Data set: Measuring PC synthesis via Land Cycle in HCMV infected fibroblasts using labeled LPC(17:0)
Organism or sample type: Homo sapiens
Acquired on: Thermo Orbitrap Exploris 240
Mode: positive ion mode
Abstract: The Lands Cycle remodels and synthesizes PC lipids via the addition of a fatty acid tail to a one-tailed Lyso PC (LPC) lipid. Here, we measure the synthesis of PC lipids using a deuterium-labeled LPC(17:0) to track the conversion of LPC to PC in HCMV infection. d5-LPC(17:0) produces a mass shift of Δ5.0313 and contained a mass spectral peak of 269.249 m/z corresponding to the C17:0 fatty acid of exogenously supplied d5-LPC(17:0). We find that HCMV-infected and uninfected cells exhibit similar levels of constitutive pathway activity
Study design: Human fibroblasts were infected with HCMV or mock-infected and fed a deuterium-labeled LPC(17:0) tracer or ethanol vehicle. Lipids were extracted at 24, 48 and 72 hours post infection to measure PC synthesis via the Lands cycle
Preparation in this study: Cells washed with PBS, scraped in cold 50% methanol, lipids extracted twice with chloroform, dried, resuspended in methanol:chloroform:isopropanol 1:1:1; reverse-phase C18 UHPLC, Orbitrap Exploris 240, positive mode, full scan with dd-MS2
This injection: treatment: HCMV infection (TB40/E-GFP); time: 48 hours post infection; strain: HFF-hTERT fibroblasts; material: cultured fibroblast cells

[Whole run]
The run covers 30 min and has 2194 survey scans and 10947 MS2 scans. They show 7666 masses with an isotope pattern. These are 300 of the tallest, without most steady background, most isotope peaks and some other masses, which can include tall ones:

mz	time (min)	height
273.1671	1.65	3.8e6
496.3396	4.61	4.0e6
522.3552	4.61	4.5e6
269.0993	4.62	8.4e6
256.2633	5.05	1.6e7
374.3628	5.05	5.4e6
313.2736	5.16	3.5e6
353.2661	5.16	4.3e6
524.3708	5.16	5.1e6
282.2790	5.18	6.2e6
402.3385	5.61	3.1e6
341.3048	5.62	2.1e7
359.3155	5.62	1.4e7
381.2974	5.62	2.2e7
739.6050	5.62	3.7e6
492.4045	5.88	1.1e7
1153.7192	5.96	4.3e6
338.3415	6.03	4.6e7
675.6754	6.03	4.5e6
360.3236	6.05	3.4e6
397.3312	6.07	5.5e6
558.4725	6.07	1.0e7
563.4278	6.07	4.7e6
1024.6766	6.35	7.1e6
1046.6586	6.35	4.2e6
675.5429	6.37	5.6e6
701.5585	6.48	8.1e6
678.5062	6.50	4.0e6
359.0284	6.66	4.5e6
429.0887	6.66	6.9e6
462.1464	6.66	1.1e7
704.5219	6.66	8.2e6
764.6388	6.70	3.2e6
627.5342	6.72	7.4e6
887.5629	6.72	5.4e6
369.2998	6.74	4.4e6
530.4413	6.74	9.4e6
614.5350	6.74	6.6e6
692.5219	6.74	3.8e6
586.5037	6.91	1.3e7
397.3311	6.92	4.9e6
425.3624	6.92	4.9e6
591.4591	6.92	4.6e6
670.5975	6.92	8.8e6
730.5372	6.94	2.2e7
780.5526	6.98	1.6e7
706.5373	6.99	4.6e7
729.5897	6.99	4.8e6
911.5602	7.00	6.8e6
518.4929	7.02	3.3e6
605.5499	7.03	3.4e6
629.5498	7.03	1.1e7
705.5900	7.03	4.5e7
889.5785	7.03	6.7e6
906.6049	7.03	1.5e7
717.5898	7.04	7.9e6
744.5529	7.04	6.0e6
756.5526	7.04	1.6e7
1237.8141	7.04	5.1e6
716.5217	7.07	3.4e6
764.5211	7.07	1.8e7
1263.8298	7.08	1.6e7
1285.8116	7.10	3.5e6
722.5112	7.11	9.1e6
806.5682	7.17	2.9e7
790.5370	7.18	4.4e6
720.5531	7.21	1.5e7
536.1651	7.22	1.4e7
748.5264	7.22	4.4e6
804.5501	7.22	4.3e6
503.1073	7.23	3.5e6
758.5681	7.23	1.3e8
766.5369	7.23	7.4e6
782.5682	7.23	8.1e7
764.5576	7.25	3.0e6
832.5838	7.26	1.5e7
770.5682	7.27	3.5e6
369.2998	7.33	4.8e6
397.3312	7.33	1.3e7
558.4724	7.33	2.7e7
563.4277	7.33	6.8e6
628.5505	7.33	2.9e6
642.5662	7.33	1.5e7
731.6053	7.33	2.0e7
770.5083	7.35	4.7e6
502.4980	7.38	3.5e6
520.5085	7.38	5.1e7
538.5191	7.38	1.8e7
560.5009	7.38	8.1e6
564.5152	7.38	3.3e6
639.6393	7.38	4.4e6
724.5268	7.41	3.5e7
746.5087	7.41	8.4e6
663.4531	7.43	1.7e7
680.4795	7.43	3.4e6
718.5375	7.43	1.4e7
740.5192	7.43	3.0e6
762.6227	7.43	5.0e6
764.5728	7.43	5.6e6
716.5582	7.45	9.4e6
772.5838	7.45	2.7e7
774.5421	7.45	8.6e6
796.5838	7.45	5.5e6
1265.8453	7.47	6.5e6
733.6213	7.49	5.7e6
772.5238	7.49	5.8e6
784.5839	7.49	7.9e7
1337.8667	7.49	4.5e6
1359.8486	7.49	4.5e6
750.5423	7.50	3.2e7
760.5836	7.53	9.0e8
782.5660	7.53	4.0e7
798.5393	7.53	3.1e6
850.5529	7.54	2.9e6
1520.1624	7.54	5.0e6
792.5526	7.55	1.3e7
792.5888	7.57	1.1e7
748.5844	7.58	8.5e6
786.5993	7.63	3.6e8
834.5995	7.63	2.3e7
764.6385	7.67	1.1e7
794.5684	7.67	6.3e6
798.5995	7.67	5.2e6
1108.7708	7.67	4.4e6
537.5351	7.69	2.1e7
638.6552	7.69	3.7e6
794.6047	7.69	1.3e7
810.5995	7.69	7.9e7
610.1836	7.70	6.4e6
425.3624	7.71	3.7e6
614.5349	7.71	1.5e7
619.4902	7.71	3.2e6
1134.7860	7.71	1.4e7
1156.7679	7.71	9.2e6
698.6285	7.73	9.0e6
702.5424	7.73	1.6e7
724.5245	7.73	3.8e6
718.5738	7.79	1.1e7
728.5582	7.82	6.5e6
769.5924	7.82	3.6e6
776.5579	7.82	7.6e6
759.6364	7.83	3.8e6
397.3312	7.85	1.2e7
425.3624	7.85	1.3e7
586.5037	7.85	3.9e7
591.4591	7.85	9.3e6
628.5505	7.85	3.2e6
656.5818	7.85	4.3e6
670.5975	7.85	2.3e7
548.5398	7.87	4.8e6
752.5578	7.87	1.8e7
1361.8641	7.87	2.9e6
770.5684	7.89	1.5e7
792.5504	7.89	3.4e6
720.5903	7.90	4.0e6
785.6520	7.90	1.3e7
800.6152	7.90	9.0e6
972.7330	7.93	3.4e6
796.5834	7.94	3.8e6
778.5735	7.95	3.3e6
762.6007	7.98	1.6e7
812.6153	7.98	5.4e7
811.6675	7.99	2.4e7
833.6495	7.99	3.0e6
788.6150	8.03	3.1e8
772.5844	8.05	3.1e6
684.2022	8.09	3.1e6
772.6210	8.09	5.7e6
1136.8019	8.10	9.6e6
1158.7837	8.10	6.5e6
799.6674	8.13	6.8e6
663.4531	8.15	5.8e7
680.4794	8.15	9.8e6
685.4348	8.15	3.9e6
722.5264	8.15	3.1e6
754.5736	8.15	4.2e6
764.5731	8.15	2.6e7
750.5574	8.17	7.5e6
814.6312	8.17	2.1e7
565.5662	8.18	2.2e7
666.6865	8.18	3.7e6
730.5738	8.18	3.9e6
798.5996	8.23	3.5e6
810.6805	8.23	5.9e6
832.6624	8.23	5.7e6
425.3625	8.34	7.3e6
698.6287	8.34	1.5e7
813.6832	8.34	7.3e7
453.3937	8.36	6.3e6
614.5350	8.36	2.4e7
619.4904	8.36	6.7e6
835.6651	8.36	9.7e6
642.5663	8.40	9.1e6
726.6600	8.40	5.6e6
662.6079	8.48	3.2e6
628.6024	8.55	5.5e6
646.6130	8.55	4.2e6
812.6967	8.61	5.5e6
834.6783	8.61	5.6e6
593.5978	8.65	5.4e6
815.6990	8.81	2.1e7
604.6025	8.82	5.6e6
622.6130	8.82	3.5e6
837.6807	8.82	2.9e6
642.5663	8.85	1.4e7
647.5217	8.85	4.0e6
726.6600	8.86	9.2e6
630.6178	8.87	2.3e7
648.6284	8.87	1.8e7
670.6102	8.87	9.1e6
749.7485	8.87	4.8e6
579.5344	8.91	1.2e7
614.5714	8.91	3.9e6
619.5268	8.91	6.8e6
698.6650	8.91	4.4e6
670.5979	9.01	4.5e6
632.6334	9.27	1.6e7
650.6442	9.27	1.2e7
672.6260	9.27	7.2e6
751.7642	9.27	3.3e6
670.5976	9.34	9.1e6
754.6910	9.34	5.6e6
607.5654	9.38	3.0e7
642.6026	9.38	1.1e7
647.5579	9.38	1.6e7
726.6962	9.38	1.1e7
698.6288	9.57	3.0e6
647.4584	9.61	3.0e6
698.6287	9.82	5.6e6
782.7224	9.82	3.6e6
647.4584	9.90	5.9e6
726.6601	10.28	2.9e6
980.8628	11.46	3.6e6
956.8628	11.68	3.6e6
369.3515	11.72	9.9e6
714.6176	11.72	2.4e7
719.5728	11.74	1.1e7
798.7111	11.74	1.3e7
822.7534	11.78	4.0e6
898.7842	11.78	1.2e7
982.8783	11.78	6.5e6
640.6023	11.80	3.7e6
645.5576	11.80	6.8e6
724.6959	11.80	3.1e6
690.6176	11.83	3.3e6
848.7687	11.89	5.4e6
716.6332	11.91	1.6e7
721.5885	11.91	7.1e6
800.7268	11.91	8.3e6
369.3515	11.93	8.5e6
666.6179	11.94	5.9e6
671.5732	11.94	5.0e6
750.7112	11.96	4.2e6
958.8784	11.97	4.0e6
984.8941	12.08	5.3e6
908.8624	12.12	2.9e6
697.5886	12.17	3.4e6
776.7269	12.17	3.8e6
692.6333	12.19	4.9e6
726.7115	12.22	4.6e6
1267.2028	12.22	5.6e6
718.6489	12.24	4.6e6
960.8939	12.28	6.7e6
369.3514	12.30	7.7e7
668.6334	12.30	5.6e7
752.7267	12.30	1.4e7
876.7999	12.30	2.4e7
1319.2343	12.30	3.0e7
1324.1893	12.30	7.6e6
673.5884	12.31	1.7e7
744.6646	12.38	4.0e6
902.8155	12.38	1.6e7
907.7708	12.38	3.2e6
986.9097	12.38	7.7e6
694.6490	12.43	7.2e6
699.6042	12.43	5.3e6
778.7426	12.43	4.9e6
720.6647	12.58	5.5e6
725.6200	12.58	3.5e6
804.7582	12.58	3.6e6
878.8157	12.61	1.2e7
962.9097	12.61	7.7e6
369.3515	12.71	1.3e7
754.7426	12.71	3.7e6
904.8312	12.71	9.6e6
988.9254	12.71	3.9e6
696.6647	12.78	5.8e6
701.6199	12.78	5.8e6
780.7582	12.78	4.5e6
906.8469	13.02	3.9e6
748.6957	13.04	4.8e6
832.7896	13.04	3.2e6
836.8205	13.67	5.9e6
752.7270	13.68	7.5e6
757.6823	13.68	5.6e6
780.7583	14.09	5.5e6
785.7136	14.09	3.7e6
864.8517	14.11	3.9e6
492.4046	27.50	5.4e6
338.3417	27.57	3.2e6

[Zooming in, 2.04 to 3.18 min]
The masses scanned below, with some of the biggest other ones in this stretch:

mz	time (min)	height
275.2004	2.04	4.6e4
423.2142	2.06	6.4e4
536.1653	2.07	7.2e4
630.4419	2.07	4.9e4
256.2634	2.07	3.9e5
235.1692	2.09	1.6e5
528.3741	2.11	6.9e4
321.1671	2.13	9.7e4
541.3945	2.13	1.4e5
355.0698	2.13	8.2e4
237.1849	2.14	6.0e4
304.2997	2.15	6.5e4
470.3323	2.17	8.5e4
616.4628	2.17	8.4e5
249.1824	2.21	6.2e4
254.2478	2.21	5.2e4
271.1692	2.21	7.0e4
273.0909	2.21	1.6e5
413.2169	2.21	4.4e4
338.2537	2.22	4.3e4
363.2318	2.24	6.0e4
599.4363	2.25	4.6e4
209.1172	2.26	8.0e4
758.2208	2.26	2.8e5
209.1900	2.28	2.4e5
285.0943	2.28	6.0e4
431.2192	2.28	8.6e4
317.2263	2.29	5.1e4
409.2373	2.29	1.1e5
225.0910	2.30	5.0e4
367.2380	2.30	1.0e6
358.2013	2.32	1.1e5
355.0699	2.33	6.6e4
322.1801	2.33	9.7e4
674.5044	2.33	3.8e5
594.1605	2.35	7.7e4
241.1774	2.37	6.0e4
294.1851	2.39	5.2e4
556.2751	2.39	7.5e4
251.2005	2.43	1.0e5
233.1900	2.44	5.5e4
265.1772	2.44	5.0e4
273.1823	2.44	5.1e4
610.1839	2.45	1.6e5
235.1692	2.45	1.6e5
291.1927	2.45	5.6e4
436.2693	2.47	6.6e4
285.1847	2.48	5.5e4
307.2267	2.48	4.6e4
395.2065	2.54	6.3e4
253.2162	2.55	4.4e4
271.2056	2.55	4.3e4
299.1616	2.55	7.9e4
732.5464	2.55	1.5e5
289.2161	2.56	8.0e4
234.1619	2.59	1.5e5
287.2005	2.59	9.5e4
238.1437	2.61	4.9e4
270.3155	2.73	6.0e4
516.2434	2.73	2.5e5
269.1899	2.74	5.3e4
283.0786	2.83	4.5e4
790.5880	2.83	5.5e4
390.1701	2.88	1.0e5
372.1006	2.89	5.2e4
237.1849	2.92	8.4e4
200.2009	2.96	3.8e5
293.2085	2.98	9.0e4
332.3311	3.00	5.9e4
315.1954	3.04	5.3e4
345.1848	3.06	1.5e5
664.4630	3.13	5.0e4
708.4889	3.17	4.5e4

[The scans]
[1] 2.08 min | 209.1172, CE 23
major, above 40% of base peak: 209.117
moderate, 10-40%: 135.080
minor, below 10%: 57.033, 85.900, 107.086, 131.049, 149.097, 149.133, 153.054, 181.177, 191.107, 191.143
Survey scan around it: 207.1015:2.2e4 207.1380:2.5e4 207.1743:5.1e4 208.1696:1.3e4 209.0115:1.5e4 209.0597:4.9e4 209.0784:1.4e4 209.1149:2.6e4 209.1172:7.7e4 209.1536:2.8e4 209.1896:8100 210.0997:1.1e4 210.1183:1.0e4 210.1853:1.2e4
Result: The ion is C12H17O3+. Confidence 0.99.
Peak assignments: 209.117 = C12H17O3+ precursor | 191.107 = C12H15O2+ | 153.054 = C8H9O3+ | 149.097 = C10H13O+ | 135.080 = C9H11O+ | 131.049 = C9H7O+ | 107.086 = C8H11+ | 57.033 = C3H5O+

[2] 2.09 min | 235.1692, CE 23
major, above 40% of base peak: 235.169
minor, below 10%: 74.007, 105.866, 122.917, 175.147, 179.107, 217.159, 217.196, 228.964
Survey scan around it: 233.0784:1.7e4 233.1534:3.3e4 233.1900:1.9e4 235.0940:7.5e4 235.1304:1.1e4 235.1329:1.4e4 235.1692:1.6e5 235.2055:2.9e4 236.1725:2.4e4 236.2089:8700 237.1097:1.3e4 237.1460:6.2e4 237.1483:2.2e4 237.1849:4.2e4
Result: The ion is C15H23O2+.

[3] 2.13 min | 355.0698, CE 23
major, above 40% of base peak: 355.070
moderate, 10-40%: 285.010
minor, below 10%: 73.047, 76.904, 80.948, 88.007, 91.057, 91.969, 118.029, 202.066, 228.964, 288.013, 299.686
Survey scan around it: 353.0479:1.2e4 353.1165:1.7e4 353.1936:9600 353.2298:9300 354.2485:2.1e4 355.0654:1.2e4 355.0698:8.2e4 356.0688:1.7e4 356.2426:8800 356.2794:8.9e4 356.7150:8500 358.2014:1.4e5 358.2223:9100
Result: Likely siloxane background ion. Confidence 0.95.

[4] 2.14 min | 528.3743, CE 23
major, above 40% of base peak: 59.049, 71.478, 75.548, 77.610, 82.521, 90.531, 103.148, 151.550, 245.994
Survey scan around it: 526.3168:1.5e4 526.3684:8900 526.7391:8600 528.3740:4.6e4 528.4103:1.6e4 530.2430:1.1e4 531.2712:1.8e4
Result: Tentative composition C25H54NO10+. This scan alone may not settle the call. Some main peaks are unassigned, so the spectrum may be mixed.

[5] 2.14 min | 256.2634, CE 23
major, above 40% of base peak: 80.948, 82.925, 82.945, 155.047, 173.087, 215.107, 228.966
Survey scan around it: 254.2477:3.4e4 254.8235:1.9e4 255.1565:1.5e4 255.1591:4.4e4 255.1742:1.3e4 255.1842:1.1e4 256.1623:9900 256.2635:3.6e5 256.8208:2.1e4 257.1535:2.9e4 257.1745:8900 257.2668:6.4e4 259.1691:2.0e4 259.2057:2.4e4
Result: Tentative composition C16H34NO+. Some main peaks are unassigned, so the spectrum may be mixed.

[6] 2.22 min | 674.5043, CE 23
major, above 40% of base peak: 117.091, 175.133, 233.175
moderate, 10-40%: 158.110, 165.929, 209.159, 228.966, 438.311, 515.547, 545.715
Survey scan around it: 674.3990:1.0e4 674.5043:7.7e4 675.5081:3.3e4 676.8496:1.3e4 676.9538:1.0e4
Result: Tentatively PPG (11), CC(O)COC(C)COC(C)COC(C)COC(C)COC(C)COC(C)COC(C)COC(C)COC(C)COC(C)CO (C33H68O12, [M+NH4]+). Confidence 0.66. Likely class: Organooxygen compounds. This scan alone may not settle the call.
Candidates for C33H68O12 [M+NH4]+, with the chance of each: PPG (11), CC(O)COC(C)COC(C)COC(C)COC(C)COC(C)COC(C)COC(C)COC(C)COC(C)COC(C)CO 0.66 | none of these 0.34
Peak assignments: 233.175 = C12H25O4+ | 175.133 = C9H19O3+ | 117.091 = C6H13O2+

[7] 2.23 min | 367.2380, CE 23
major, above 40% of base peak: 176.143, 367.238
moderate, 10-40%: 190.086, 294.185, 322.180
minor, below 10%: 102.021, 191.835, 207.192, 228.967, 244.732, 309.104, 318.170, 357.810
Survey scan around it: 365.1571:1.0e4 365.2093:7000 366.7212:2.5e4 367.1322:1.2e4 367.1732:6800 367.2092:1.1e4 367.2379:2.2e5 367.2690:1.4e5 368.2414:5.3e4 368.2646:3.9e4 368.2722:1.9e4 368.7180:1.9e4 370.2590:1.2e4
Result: Best structure, with high confidence: 2-Benzyl-2-dimethylamino-1-(4-morpholinophenyl)-1-butanone, CCC(Cc1ccccc1)(C(=O)c1ccc(N2CCOCC2)cc1)N(C)C (C23H30N2O2, [M+H]+). Confidence 0.93. Likely class: Oxazinanes.
Candidates for C23H30N2O2 [M+H]+, with the chance of each: 2-Benzyl-2-dimethylamino-1-(4-morpholinophenyl)-1-butanone, CCC(Cc1ccccc1)(C(=O)c1ccc(N2CCOCC2)cc1)N(C)C 0.93 | none of these 0.07
Peak assignments: 367.238 = C23H31N2O2+ precursor | 322.180 = C21H24NO2+ | 294.185 = C20H24NO+ | 190.086 = C11H12NO2+ (piece *C(=O)c1ccc(N2CCOCC2)cc1) | 176.143 = C12H18N+ (piece *C(CC)(Cc1ccccc1)N(C)C)

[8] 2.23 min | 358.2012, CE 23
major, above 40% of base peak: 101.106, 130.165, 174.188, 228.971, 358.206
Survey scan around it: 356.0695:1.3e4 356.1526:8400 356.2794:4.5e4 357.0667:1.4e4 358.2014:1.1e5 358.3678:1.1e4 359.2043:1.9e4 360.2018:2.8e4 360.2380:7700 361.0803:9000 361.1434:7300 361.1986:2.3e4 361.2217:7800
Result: Tentative composition C21H28NO4+. This scan alone may not settle the call.

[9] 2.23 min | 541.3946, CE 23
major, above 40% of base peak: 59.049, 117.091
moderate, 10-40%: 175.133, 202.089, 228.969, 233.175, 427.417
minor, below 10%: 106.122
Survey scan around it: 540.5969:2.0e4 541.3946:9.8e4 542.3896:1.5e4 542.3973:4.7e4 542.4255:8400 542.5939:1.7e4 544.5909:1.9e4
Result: Likely PPG (9), CC(O)COC(C)COC(C)COC(C)COC(C)COC(C)COC(C)COC(C)COC(C)CO (C27H56O10, [M+H]+). Confidence 0.89. Likely class: Organooxygen compounds.
Candidates for C27H56O10 [M+H]+, with the chance of each: PPG (9), CC(O)COC(C)COC(C)COC(C)COC(C)COC(C)COC(C)COC(C)COC(C)CO 0.89 | none of these 0.11
Peak assignments: 233.175 = C12H25O4+ | 175.133 = C9H19O3+ | 117.091 = C6H13O2+ | 59.049 = C3H7O+

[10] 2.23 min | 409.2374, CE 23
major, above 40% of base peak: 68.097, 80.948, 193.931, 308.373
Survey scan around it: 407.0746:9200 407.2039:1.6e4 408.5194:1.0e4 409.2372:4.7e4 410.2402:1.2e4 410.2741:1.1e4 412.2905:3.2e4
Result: Tentative composition C26H33O4+. This scan alone may not settle the call.

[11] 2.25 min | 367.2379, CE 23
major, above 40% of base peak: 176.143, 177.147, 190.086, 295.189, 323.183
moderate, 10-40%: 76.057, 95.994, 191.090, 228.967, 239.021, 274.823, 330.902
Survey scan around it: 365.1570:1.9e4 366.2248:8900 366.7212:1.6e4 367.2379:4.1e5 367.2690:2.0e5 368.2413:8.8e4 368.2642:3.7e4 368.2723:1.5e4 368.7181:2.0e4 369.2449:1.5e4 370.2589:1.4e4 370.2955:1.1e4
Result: Tentative composition C23H31N2O2+. Some main peaks are unassigned, so the spectrum may be mixed.

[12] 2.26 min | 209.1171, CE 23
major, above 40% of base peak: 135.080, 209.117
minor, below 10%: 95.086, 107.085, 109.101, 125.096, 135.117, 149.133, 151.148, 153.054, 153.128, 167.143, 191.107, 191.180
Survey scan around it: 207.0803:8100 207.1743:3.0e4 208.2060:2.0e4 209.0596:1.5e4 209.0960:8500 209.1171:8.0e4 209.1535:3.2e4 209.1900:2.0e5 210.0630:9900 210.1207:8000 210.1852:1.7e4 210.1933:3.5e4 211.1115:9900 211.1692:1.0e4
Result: The ion is C12H17O3+. Confidence 0.99.
Peak assignments: 209.117 = C12H17O3+ precursor | 191.107 = C12H15O2+ | 153.128 = C10H17O+ | 153.054 = C8H9O3+ | 135.117 = C10H15+ | 135.080 = C9H11O+ | 125.096 = C8H13O+ | 109.101 = C8H13+ | 107.085 = C8H11+ | 95.086 = C7H11+

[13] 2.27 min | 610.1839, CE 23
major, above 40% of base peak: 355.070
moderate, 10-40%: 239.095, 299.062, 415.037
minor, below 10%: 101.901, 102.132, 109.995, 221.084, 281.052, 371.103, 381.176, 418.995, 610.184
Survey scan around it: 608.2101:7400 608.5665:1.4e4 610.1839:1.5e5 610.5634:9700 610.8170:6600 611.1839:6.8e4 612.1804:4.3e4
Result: Likely siloxane background ion. Confidence 0.95.

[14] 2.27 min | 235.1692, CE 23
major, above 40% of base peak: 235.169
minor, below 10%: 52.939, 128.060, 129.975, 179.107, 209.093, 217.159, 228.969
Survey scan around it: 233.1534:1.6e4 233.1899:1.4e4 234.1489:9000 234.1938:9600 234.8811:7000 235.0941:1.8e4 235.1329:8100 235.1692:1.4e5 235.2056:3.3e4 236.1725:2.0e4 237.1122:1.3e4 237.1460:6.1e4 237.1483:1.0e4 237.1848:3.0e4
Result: Tentative composition C15H23O2+.

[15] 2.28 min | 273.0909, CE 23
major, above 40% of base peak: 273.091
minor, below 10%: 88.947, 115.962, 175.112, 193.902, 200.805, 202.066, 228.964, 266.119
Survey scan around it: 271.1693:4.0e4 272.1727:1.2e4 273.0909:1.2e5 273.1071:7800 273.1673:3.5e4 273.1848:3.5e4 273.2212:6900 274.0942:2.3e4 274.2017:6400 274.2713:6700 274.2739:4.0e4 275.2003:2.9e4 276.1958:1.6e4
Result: Tentative composition C19H13O2+. This scan alone may not settle the call.

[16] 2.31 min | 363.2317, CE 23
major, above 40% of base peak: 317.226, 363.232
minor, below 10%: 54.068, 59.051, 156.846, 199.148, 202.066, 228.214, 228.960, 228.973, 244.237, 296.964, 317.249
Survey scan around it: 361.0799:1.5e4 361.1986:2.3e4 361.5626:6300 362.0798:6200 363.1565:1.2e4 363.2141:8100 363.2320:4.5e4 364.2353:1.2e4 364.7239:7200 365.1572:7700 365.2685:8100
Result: Tentative composition C25H31O2+. This scan alone may not settle the call. Confidence 0.84.
Peak assignments: 363.232 = C25H31O2+ precursor | 317.226 = C24H29+ | 199.148 = C15H19+

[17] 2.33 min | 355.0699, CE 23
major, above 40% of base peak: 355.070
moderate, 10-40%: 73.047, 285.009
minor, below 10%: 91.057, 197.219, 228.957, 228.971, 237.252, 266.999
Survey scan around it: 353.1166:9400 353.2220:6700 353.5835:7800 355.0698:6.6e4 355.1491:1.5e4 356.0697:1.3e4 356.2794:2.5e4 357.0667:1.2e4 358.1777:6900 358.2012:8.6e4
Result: Likely siloxane background ion. Confidence 0.95.

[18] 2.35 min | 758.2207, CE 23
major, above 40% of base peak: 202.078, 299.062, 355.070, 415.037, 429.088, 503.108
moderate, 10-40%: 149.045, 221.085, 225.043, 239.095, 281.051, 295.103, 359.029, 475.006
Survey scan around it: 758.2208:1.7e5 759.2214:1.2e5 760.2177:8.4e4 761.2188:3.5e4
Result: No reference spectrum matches. No confident formula.

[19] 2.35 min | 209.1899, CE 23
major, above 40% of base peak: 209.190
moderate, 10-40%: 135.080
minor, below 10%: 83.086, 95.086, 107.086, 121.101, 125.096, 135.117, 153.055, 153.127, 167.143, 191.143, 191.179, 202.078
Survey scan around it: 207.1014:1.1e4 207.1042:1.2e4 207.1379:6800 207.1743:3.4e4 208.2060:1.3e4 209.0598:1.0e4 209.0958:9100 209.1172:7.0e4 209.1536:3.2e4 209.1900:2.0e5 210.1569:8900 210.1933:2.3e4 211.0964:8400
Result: Ion C14H25O+, likely [M+H]+ of C14H24O; structure open.

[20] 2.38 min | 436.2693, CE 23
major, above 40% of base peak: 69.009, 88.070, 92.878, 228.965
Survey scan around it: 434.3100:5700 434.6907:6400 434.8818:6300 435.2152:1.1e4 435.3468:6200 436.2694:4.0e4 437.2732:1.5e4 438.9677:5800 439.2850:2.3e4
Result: Tentative composition C24H38NO6+. Another ion of the same compound would help confirm this. Some main peaks are unassigned, so the spectrum may be mixed.

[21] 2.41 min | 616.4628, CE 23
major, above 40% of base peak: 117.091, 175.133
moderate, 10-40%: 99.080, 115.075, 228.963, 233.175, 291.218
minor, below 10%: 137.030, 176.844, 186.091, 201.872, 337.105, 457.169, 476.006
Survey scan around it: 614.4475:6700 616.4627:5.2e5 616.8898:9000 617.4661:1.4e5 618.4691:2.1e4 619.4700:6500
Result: PPG (10), CC(O)COC(C)COC(C)COC(C)COC(C)COC(C)COC(C)COC(C)COC(C)COC(C)CO or a close isomer (C30H62O11, [M+NH4]+). Confidence 0.90. Likely class: Organooxygen compounds.
Candidates for C30H62O11 [M+NH4]+, with the chance of each: PPG (10), CC(O)COC(C)COC(C)COC(C)COC(C)COC(C)COC(C)COC(C)COC(C)COC(C)CO 0.46 | CC(O)COC(C)COC(C)COC(C)COC(C)COCC(C)OCC(C)OCC(C)OCC(C)OCC(C)O 0.10 | none of these 0.44
Peak assignments: 233.175 = C12H25O4+ | 186.091 = C12H12NO+ | 175.133 = C9H19O3+ | 117.091 = C6H13O2+ | 115.075 = C6H11O2+ | 99.080 = C6H11O+

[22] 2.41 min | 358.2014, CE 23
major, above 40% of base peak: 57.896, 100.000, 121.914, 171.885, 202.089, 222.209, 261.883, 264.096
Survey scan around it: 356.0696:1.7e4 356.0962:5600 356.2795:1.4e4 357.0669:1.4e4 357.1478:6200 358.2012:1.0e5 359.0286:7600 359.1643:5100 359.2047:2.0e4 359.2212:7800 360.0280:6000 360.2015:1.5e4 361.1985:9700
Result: Tentative composition C21H28NO4+. This scan alone may not settle the call. Some main peaks are unassigned, so the spectrum may be mixed.

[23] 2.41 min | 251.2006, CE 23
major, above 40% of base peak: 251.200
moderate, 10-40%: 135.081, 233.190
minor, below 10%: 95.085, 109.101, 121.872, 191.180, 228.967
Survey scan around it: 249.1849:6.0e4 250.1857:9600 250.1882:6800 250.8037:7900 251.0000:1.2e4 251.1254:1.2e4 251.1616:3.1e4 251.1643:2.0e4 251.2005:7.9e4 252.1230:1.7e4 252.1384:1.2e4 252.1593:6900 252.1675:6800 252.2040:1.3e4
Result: Tentatively Sclareolide, CC1(C)CCCC2(C)C1CCC1(C)OC(=O)CC12 (C16H26O2, [M+H]+). Confidence 0.53. The spectrum may be mixed.
Candidates for C16H26O2 [M+H]+, with the chance of each: Sclareolide, CC1(C)CCCC2(C)C1CCC1(C)OC(=O)CC12 0.53 | CC1CCC2C(C)(C)CCCC23OC(=O)CC13C 0.12 | CC1CCC2C(C)(C)CCCC23CC(=O)OC13C 0.12 | none of these 0.23
Peak assignments: 251.200 = C16H27O2+ precursor | 233.190 = C16H25O+ | 191.180 = C14H23+ | 135.081 = C9H11O+ | 109.101 = C8H13+ | 95.085 = C7H11+

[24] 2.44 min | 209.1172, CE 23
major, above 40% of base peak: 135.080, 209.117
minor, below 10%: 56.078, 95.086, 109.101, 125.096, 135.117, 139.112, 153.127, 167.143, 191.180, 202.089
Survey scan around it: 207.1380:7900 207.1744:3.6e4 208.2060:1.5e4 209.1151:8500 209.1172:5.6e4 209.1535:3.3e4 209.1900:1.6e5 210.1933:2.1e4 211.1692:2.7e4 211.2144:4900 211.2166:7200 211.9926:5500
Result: The ion is C12H17O3+. Confidence 0.99.
Peak assignments: 209.117 = C12H17O3+ precursor | 153.127 = C10H17O+ | 139.112 = C9H15O+ | 135.117 = C10H15+ | 135.080 = C9H11O+ | 125.096 = C8H13O+ | 109.101 = C8H13+ | 95.086 = C7H11+

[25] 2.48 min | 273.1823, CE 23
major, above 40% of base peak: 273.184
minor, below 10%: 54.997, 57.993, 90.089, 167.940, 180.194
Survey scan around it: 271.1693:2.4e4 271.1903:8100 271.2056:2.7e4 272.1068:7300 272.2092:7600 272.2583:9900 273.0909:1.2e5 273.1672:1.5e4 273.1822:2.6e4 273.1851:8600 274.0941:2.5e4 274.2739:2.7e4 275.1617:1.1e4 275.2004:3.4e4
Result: Appears at about the same time as scan 23, and together they fit one molecule, C16H26O2, as [M+H]+ there and [M+Na]+ here. The ion is then C16H26NaO2+.

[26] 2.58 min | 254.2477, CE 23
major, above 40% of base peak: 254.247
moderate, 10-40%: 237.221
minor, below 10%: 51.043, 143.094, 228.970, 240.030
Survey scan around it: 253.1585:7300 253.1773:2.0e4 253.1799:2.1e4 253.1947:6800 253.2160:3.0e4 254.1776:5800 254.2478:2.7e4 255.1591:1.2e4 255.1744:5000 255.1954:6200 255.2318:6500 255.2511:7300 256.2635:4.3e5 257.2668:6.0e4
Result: The ion is C16H32NO+.

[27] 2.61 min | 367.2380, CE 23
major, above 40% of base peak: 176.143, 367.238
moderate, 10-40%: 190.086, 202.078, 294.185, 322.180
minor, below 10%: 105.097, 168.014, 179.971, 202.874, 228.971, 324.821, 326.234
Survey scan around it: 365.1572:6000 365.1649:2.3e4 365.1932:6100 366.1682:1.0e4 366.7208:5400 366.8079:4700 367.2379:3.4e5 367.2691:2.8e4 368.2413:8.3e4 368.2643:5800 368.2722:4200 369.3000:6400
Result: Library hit: 2-Benzyl-2-dimethylamino-1-(4-morpholinophenyl)-1-butanone; C23H30N2O2; [M+H]+; CCC(Cc1ccccc1)(C(=O)c1ccc(N2CCOCC2)cc1)N(C)C.
Peak assignments: 367.238 = C23H31N2O2+ precursor | 322.180 = C21H24NO2+ | 294.185 = C20H24NO+ | 190.086 = C11H12NO2+ (piece *C(=O)c1ccc(N2CCOCC2)cc1) | 176.143 = C12H18N+ (piece *C(CC)(Cc1ccccc1)N(C)C)

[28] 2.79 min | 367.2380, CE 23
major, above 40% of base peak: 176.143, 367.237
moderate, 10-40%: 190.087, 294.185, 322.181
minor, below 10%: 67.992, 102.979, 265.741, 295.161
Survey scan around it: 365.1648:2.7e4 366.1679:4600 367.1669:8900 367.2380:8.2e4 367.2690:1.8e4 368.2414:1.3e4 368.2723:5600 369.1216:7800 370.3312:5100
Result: Best structure, with high confidence: 2-Benzyl-2-dimethylamino-1-(4-morpholinophenyl)-1-butanone, CCC(Cc1ccccc1)(C(=O)c1ccc(N2CCOCC2)cc1)N(C)C (C23H30N2O2, [M+H]+). Confidence 0.92. Likely class: Oxazinanes.
Candidates for C23H30N2O2 [M+H]+, with the chance of each: 2-Benzyl-2-dimethylamino-1-(4-morpholinophenyl)-1-butanone, CCC(Cc1ccccc1)(C(=O)c1ccc(N2CCOCC2)cc1)N(C)C 0.92 | none of these 0.08
Peak assignments: 367.237 = C23H31N2O2+ precursor | 294.185 = C20H24NO+ | 190.087 = C11H12NO2+ (piece *C(=O)c1ccc(N2CCOCC2)cc1) | 176.143 = C12H18N+ (piece *C(CC)(Cc1ccccc1)N(C)C)

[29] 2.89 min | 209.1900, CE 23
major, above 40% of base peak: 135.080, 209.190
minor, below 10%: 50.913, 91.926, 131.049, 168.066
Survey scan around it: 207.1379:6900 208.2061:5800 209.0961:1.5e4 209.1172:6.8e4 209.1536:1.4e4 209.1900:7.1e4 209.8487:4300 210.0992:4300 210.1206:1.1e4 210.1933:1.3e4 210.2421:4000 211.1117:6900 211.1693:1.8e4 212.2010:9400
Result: Tentative composition C14H25O+. This scan alone may not settle the call. The spectrum may be mixed.

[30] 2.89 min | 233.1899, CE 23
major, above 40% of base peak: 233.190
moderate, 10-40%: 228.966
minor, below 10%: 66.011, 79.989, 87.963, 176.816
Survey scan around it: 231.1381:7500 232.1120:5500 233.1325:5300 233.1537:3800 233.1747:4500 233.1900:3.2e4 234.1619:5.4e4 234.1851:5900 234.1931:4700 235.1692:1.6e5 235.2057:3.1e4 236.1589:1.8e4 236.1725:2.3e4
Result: Tentative composition C16H25O+.

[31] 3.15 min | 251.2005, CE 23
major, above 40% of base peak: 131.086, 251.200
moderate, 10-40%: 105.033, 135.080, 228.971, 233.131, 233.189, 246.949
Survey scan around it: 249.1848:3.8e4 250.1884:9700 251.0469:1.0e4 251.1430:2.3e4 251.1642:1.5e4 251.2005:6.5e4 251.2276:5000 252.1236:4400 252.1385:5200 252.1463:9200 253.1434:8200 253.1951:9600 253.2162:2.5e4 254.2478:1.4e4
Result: Tentative composition C16H27O2+. Confidence 0.87.
Peak assignments: 251.200 = C16H27O2+ precursor | 233.189 = C16H25O+ | 135.080 = C9H11O+ | 131.086 = C10H11+ | 105.033 = C7H5O+

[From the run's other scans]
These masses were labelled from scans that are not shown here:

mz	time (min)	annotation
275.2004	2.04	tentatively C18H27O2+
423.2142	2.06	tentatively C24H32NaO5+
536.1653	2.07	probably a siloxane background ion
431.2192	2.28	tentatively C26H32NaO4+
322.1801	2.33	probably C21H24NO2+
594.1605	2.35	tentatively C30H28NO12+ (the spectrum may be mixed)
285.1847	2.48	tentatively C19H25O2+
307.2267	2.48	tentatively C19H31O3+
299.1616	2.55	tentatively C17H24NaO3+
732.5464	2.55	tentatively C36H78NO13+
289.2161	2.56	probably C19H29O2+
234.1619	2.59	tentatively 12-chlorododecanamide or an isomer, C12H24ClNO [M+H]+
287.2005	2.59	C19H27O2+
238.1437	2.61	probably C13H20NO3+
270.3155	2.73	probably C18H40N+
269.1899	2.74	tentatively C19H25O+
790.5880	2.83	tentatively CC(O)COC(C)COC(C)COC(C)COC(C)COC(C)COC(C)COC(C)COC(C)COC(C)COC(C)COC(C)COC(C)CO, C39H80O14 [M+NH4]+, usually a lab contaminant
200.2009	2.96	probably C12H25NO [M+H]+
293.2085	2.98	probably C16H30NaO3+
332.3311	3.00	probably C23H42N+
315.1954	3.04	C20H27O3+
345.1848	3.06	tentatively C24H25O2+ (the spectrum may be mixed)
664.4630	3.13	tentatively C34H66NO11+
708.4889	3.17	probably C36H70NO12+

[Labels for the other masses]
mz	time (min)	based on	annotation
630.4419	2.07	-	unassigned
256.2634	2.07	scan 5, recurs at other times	tentatively C16H34NO+ (the spectrum may be mixed) (perhaps background, or a peak's tail)
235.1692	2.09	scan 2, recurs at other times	probably C15H23O2+ (perhaps background, or a peak's tail)
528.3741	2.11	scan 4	tentatively C25H54NO10+ (the spectrum may be mixed)
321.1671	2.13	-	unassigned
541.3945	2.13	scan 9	likely PPG (9), C27H56O10 [M+H]+, usually a lab contaminant
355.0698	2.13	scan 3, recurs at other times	probably a siloxane background ion (perhaps background, or a peak's tail)
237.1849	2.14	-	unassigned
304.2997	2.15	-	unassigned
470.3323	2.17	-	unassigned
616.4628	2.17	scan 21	PPG (10) or an isomer, C30H62O11 [M+NH4]+, usually a lab contaminant
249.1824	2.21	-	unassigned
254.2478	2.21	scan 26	probably C16H32NO+
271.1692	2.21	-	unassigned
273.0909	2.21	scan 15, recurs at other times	tentatively C19H13O2+ (perhaps background, or a peak's tail)
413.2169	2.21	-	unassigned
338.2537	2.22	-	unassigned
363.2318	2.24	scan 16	tentatively C25H31O2+
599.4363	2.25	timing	probably [M+H]+ of the molecule that gives 616.4628 (PPG (10) or an isomer), usually a lab contaminant
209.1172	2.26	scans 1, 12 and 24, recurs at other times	C12H17O3+ (perhaps background, or a peak's tail)
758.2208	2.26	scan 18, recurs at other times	unassigned (perhaps background, or a peak's tail)
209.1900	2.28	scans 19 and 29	probably C14H24O [M+H]+
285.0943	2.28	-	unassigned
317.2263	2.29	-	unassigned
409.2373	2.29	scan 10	tentatively C26H33O4+
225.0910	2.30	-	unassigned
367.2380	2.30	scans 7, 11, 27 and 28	2-Benzyl-2-dimethylamino-1-(4-morpholinophenyl)-1-butanone, C23H30N2O2 [M+H]+, usually a lab contaminant
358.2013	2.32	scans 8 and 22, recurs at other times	tentatively C21H28NO4+ (perhaps background, or a peak's tail)
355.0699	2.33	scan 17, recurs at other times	probably a siloxane background ion (perhaps background, or a peak's tail)
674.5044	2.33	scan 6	tentatively PPG (11), C33H68O12 [M+NH4]+, usually a lab contaminant
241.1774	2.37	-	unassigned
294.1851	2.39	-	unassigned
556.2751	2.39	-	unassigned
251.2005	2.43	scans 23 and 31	tentatively Sclareolide, C16H26O2 [M+H]+ (the spectrum may be mixed)
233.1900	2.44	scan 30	tentatively C16H25O+
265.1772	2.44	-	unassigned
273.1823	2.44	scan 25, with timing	probably [M+Na]+ of the molecule that gives 251.2005 (tentatively Sclareolide)
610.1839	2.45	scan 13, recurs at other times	probably a siloxane background ion (perhaps background, or a peak's tail)
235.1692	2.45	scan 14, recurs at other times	tentatively C15H23O2+ (perhaps background, or a peak's tail)
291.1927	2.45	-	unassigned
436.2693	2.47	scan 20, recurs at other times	tentatively C24H38NO6+ (the spectrum may be mixed) (perhaps background, or a peak's tail)
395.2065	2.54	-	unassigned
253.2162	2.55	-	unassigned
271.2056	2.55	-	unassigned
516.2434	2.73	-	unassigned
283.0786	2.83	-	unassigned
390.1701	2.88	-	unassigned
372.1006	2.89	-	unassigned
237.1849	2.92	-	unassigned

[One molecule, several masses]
- At 2.17 min, 2 masses probably come from one molecule, PPG (10) or an isomer (C30H62O11), usually a lab contaminant: 616.4628 [M+NH4]+ and 599.4363 [M+H]+.
- At 2.43 min, 2 masses probably come from one molecule, tentatively Sclareolide (C16H26O2): 251.2005 [M+H]+ and 273.1823 [M+Na]+.